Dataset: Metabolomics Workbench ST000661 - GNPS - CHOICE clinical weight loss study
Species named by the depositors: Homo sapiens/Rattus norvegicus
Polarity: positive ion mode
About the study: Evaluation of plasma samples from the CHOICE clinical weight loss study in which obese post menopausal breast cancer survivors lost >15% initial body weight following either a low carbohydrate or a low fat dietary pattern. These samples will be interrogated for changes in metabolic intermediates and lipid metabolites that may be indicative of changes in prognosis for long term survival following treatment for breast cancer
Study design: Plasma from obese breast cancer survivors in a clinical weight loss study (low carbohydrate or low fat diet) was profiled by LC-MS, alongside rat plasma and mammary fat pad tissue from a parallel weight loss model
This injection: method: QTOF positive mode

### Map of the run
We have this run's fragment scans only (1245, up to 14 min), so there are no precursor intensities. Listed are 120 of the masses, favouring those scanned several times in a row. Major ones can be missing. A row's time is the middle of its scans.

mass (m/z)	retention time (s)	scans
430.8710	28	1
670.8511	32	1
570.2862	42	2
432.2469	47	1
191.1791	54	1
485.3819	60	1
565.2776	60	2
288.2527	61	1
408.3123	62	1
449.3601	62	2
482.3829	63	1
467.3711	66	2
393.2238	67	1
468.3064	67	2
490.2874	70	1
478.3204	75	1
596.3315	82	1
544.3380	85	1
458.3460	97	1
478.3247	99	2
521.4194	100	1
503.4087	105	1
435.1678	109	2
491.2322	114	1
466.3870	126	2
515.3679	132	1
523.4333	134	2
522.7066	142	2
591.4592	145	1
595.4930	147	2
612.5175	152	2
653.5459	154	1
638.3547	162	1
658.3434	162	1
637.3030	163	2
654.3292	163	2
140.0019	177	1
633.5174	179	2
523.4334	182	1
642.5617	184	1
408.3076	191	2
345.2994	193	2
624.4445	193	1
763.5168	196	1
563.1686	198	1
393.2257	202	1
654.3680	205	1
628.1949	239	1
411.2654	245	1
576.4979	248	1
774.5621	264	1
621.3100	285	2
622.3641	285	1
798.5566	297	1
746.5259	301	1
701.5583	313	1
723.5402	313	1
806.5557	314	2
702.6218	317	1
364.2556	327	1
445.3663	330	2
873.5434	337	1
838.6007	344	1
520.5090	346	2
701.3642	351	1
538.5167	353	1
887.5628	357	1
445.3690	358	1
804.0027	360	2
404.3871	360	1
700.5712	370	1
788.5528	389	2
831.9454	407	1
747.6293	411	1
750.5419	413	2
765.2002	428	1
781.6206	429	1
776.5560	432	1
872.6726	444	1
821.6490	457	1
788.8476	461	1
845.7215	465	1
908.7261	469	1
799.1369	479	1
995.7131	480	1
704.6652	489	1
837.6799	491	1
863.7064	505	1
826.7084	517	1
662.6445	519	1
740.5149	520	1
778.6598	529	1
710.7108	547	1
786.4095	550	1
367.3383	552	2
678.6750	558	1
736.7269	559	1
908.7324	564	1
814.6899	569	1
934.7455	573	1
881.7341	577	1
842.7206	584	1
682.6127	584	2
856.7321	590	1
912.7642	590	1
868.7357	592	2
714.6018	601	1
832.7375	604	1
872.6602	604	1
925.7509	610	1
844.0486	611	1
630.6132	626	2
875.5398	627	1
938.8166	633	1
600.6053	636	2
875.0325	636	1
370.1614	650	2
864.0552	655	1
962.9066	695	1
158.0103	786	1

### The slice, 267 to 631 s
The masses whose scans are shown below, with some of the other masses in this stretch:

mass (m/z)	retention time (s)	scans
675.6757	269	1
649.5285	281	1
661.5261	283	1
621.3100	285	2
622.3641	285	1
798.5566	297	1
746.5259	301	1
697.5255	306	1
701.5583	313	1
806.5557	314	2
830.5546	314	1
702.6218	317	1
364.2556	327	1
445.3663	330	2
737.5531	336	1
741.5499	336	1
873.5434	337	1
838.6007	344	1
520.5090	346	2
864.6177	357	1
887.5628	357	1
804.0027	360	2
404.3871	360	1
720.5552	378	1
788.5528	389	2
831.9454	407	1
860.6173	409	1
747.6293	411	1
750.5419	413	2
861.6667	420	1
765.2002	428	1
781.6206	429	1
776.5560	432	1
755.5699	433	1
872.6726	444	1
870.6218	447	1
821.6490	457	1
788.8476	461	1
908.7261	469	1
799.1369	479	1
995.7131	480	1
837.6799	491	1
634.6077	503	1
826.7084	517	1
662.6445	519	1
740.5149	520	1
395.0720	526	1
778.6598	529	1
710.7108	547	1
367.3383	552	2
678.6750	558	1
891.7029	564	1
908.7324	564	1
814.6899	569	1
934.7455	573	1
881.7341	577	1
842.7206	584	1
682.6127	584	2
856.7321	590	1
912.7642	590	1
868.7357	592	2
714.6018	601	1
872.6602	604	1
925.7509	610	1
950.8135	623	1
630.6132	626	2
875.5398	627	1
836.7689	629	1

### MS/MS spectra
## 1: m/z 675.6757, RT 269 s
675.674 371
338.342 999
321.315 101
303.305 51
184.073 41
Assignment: The ion is C44H87N2O2+.
Annotated peaks:
  303.305 C22H39+
  321.315 C22H41O+
  338.342 C22H44NO+
  675.674 C44H87N2O2+ (precursor)

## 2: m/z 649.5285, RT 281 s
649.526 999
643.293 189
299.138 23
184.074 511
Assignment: sphingomyelin; SM 30:0;O2; C35H73N2O6P; [M+H]+.
Annotated peaks:
  184.074 C5H15NO4P+
  299.138 C10H24N2O6P+
  649.526 C35H74N2O6P+ (precursor)

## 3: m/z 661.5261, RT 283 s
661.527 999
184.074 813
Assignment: Fragments are those of a sphingomyelin. Mass fits SM 31:1;O2, C36H73N2O6P, as [M+H]+.
Annotated peaks:
  184.074 C5H15NO4P+
  661.527 C36H74N2O6P+ (precursor)

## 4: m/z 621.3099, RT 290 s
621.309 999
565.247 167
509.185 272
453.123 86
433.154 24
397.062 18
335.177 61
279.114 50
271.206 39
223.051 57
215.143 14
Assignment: Ion C33H51O7P2+, likely [M+H]+ of C33H50O7P2; structure open.
Annotated peaks:
  215.143 C15H19O+
  223.051 C11H12O3P+
  271.206 C19H27O+
  397.062 C17H19O7P2+
  433.154 C19H31O7P2+
  453.123 C21H27O7P2+
  509.185 C25H35O7P2+
  565.247 C29H43O7P2+ (C4H8 lost)
  621.309 C33H51O7P2+ (precursor)

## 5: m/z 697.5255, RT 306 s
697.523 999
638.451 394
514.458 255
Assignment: [M+Na]+ of SM 32:1;O2, C37H75N2O6P.
Annotated peaks:
  638.451 C34H66NNaO6P+ (C3H9N lost)
  697.523 C37H75N2NaO6P+ (precursor)

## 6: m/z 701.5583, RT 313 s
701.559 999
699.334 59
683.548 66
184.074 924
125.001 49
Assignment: Fragments are those of a sphingomyelin. Mass fits SM 34:2;O2, C39H77N2O6P, as [M+H]+.
Annotated peaks:
  125.001 C2H6O4P+
  184.074 C5H15NO4P+
  683.548 C39H76N2O5P+ (H2O lost)
  701.559 C39H78N2O6P+ (precursor)

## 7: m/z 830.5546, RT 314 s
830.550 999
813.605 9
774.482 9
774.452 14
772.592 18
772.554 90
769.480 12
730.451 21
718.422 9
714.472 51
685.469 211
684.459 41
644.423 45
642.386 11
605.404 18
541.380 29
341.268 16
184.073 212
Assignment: Tentative composition C44H81NO11P+.
Annotated peaks:
  184.073 C5H15NO4P+
  341.268 C20H37O4+
  684.459 C37H67NO8P+
  714.472 C38H69NO9P+
  772.554 C42H79NO9P+ (C2H2O2 lost)
  830.550 C44H81NO11P+ (precursor)

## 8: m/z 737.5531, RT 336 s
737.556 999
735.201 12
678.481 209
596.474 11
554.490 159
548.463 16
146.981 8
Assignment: Ion C40H79N2NaO6P+, likely [M+Na]+ of C40H79N2O6P; structure open.
Annotated peaks:
  554.490 C35H65NNaO2+
  678.481 C37H70NNaO6P+ (C3H9N lost)
  737.556 C40H79N2NaO6P+ (precursor)

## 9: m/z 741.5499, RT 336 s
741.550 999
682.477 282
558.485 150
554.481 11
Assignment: Ion C39H79N2NaO7P+, likely [M+Na]+ of C39H79N2O7P; structure open.
Annotated peaks:
  558.485 C34H65NNaO3+
  682.477 C36H70NNaO7P+ (C3H9N lost)
  741.550 C39H79N2NaO7P+ (precursor)

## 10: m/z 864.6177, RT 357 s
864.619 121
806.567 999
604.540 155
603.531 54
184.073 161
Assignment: A weak lead: Hex2Cer 34:1;O2, C46H87NO13, [M+H]+. What was isolated is the M+2 isotope of that ion.

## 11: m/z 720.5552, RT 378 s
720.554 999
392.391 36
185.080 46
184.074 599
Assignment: [M+H]+ of PC 31:0, C39H78NO8P.
Annotated peaks:
  184.074 C5H15NO4P+
  392.391 C26H50NO+
  720.554 C39H79NO8P+ (precursor)

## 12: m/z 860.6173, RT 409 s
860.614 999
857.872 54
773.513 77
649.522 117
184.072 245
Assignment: Fragments are those of a phosphatidylcholine. Mass fits PC 42:7, C50H86NO8P, as [M+H]+. Only the total of carbons and double bonds is known.
Annotated peaks:
  773.513 C45H74O8P+ (C5H13N lost)
  860.614 C50H87NO8P+ (precursor)

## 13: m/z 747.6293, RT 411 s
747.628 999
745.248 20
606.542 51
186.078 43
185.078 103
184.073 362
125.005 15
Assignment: Probably SM 37:1;O2, C42H85N2O6P, as [M+H]+. What was isolated is the M+2 isotope of that ion.

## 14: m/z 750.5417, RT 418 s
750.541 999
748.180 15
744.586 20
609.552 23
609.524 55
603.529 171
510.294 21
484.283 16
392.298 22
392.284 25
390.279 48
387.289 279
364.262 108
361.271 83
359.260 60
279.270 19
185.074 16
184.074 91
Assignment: The ion is C43H77NO7P+.
Annotated peaks:
  184.074 C5H15NO4P+
  279.270 C19H35O+
  359.260 C23H35O3+
  387.289 C25H39O3+
  392.298 C27H38NO+
  484.283 C25H43NO6P+
  750.541 C43H77NO7P+ (precursor)

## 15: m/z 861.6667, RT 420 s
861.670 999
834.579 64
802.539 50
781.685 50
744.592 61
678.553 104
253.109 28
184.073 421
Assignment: Tentative composition C47H94N2O9P+.
Annotated peaks:
  184.073 C5H15NO4P+
  744.592 C42H83NO7P+
  861.670 C47H94N2O9P+ (precursor)

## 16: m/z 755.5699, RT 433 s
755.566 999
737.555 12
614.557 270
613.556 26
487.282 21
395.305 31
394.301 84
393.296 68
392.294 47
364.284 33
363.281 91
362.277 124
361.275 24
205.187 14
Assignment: Precursor loses C2H8NO4P to 614.557. Formula candidates: C42H80N2O7P+ 0.10. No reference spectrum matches.

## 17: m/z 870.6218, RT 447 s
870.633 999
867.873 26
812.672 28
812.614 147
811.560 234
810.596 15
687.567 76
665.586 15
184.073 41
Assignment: Tentative composition C46H90NNaO10P+. Another ion of the same compound would help confirm this.

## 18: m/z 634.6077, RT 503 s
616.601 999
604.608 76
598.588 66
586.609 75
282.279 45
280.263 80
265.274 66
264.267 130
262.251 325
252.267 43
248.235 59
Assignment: A weak lead: Cer 41:2;O2, C41H79NO3, [M+H]+. This scan alone may not settle the call.
Annotated peaks:
  280.263 C18H34NO+
  282.279 C18H36NO+
  616.601 C41H78NO2+ (H2O lost)

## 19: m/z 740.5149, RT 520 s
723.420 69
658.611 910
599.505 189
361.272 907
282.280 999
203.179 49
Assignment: Tentative composition C41H75NO8P+.
Annotated peaks:
  203.179 C15H23+
  282.280 C18H36NO+
  361.272 C23H37O3+
  599.505 C39H67O4+

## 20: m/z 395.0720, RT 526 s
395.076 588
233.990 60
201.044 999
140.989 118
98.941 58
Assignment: Formula candidates: C17H19N2O5S2+ 0.64. The first would be C17H18N2O5S2 as [M+H]+. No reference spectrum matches.

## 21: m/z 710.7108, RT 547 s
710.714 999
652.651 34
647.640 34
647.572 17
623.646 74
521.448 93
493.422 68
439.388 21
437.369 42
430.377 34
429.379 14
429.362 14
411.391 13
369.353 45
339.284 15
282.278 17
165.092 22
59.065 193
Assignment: Small ions: 165.092 C10H13O2+. No confident formula. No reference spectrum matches.

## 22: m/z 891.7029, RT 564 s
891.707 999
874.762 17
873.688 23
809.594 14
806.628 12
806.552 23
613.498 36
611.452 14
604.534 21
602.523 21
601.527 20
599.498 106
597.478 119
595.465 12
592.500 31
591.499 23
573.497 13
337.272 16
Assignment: The ion is C57H95O7+. Another ion of the same compound would help confirm this.

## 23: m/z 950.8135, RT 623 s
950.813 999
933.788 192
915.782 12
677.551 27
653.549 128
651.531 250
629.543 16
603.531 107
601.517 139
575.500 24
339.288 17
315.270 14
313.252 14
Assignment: Lipid: TG 58:7 (C61H104O6, [M+NH4]+).
Annotated peaks:
  313.252 C22H33O+
  315.270 C22H35O+
  339.288 C21H39O3+
  601.517 C39H69O4+
  653.549 C43H73O4+
  677.551 C45H73O4+
  915.782 C61H103O5+ (H2O + NH3 lost)
  933.788 C61H105O6+ (NH3 lost)
  950.813 C61H108NO6+ (precursor)

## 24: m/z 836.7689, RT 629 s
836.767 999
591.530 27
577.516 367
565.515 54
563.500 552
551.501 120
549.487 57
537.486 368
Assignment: [M+NH4]+ of TG 49:1, C52H98O6 (rule-based lipid annotation).
Annotated peaks:
  537.486 C34H65O4+
  549.487 C35H65O4+
  836.767 C52H102NO6+ (precursor)

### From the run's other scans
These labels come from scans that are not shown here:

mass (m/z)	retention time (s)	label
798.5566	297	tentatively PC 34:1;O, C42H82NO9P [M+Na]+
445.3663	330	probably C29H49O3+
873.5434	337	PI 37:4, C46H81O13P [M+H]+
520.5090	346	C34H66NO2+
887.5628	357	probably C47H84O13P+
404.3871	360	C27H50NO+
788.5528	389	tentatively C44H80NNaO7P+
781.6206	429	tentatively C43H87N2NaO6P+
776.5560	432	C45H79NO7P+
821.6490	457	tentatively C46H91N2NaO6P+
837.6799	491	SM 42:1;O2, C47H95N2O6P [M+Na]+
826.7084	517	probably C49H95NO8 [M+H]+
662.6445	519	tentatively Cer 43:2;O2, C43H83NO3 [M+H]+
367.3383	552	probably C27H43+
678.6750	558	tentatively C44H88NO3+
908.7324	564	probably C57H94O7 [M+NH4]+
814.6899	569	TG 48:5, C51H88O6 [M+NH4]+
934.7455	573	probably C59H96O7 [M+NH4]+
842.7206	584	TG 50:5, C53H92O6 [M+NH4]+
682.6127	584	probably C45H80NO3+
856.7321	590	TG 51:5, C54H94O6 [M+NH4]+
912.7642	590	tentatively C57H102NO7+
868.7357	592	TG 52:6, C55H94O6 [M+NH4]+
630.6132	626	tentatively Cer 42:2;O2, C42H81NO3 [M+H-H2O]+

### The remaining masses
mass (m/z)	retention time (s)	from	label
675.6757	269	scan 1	C44H87N2O2+
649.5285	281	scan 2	SM 30:0;O2, C35H73N2O6P [M+H]+
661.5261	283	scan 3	SM 31:1;O2, C36H73N2O6P [M+H]+
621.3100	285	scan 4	probably C33H50O7P2 [M+H]+
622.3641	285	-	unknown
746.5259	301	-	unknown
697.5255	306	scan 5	SM 32:1;O2, C37H75N2O6P [M+Na]+
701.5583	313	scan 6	SM 34:2;O2, C39H77N2O6P [M+H]+
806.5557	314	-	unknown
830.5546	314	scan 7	tentatively C44H81NO11P+
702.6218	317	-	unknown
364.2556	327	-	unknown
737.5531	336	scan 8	probably C40H79N2O6P [M+Na]+
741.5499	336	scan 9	probably C39H79N2O7P [M+Na]+
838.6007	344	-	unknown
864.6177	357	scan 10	perhaps an isotope peak of C46H88NO13+
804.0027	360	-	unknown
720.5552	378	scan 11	PC 31:0, C39H78NO8P [M+H]+
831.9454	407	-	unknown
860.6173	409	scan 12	PC 42:7, C50H86NO8P [M+H]+
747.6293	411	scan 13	perhaps an isotope peak of C42H86N2O6P+
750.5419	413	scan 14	C43H77NO7P+
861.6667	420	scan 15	tentatively C47H94N2O9P+
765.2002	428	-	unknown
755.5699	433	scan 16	unknown
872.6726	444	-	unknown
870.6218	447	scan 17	tentatively C46H90NNaO10P+
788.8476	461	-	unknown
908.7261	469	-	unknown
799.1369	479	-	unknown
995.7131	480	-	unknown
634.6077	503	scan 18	tentatively Cer 41:2;O2, C41H79NO3 [M+H]+
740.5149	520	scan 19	tentatively C41H75NO8P+
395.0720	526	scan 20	unknown
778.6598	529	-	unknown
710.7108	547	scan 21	unknown
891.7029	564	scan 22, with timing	probably [M+H]+ of the molecule that gives 908.7324 (C57H94O7)
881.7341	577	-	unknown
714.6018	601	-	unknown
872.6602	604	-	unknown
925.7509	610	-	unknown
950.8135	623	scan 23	TG 58:7, C61H104O6 [M+NH4]+
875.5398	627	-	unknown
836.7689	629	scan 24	TG 49:1, C52H98O6 [M+NH4]+

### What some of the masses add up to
- At 564 s, 2 masses probably come from one molecule, C57H94O7: 908.7324 [M+NH4]+ and 891.7029 [M+H]+.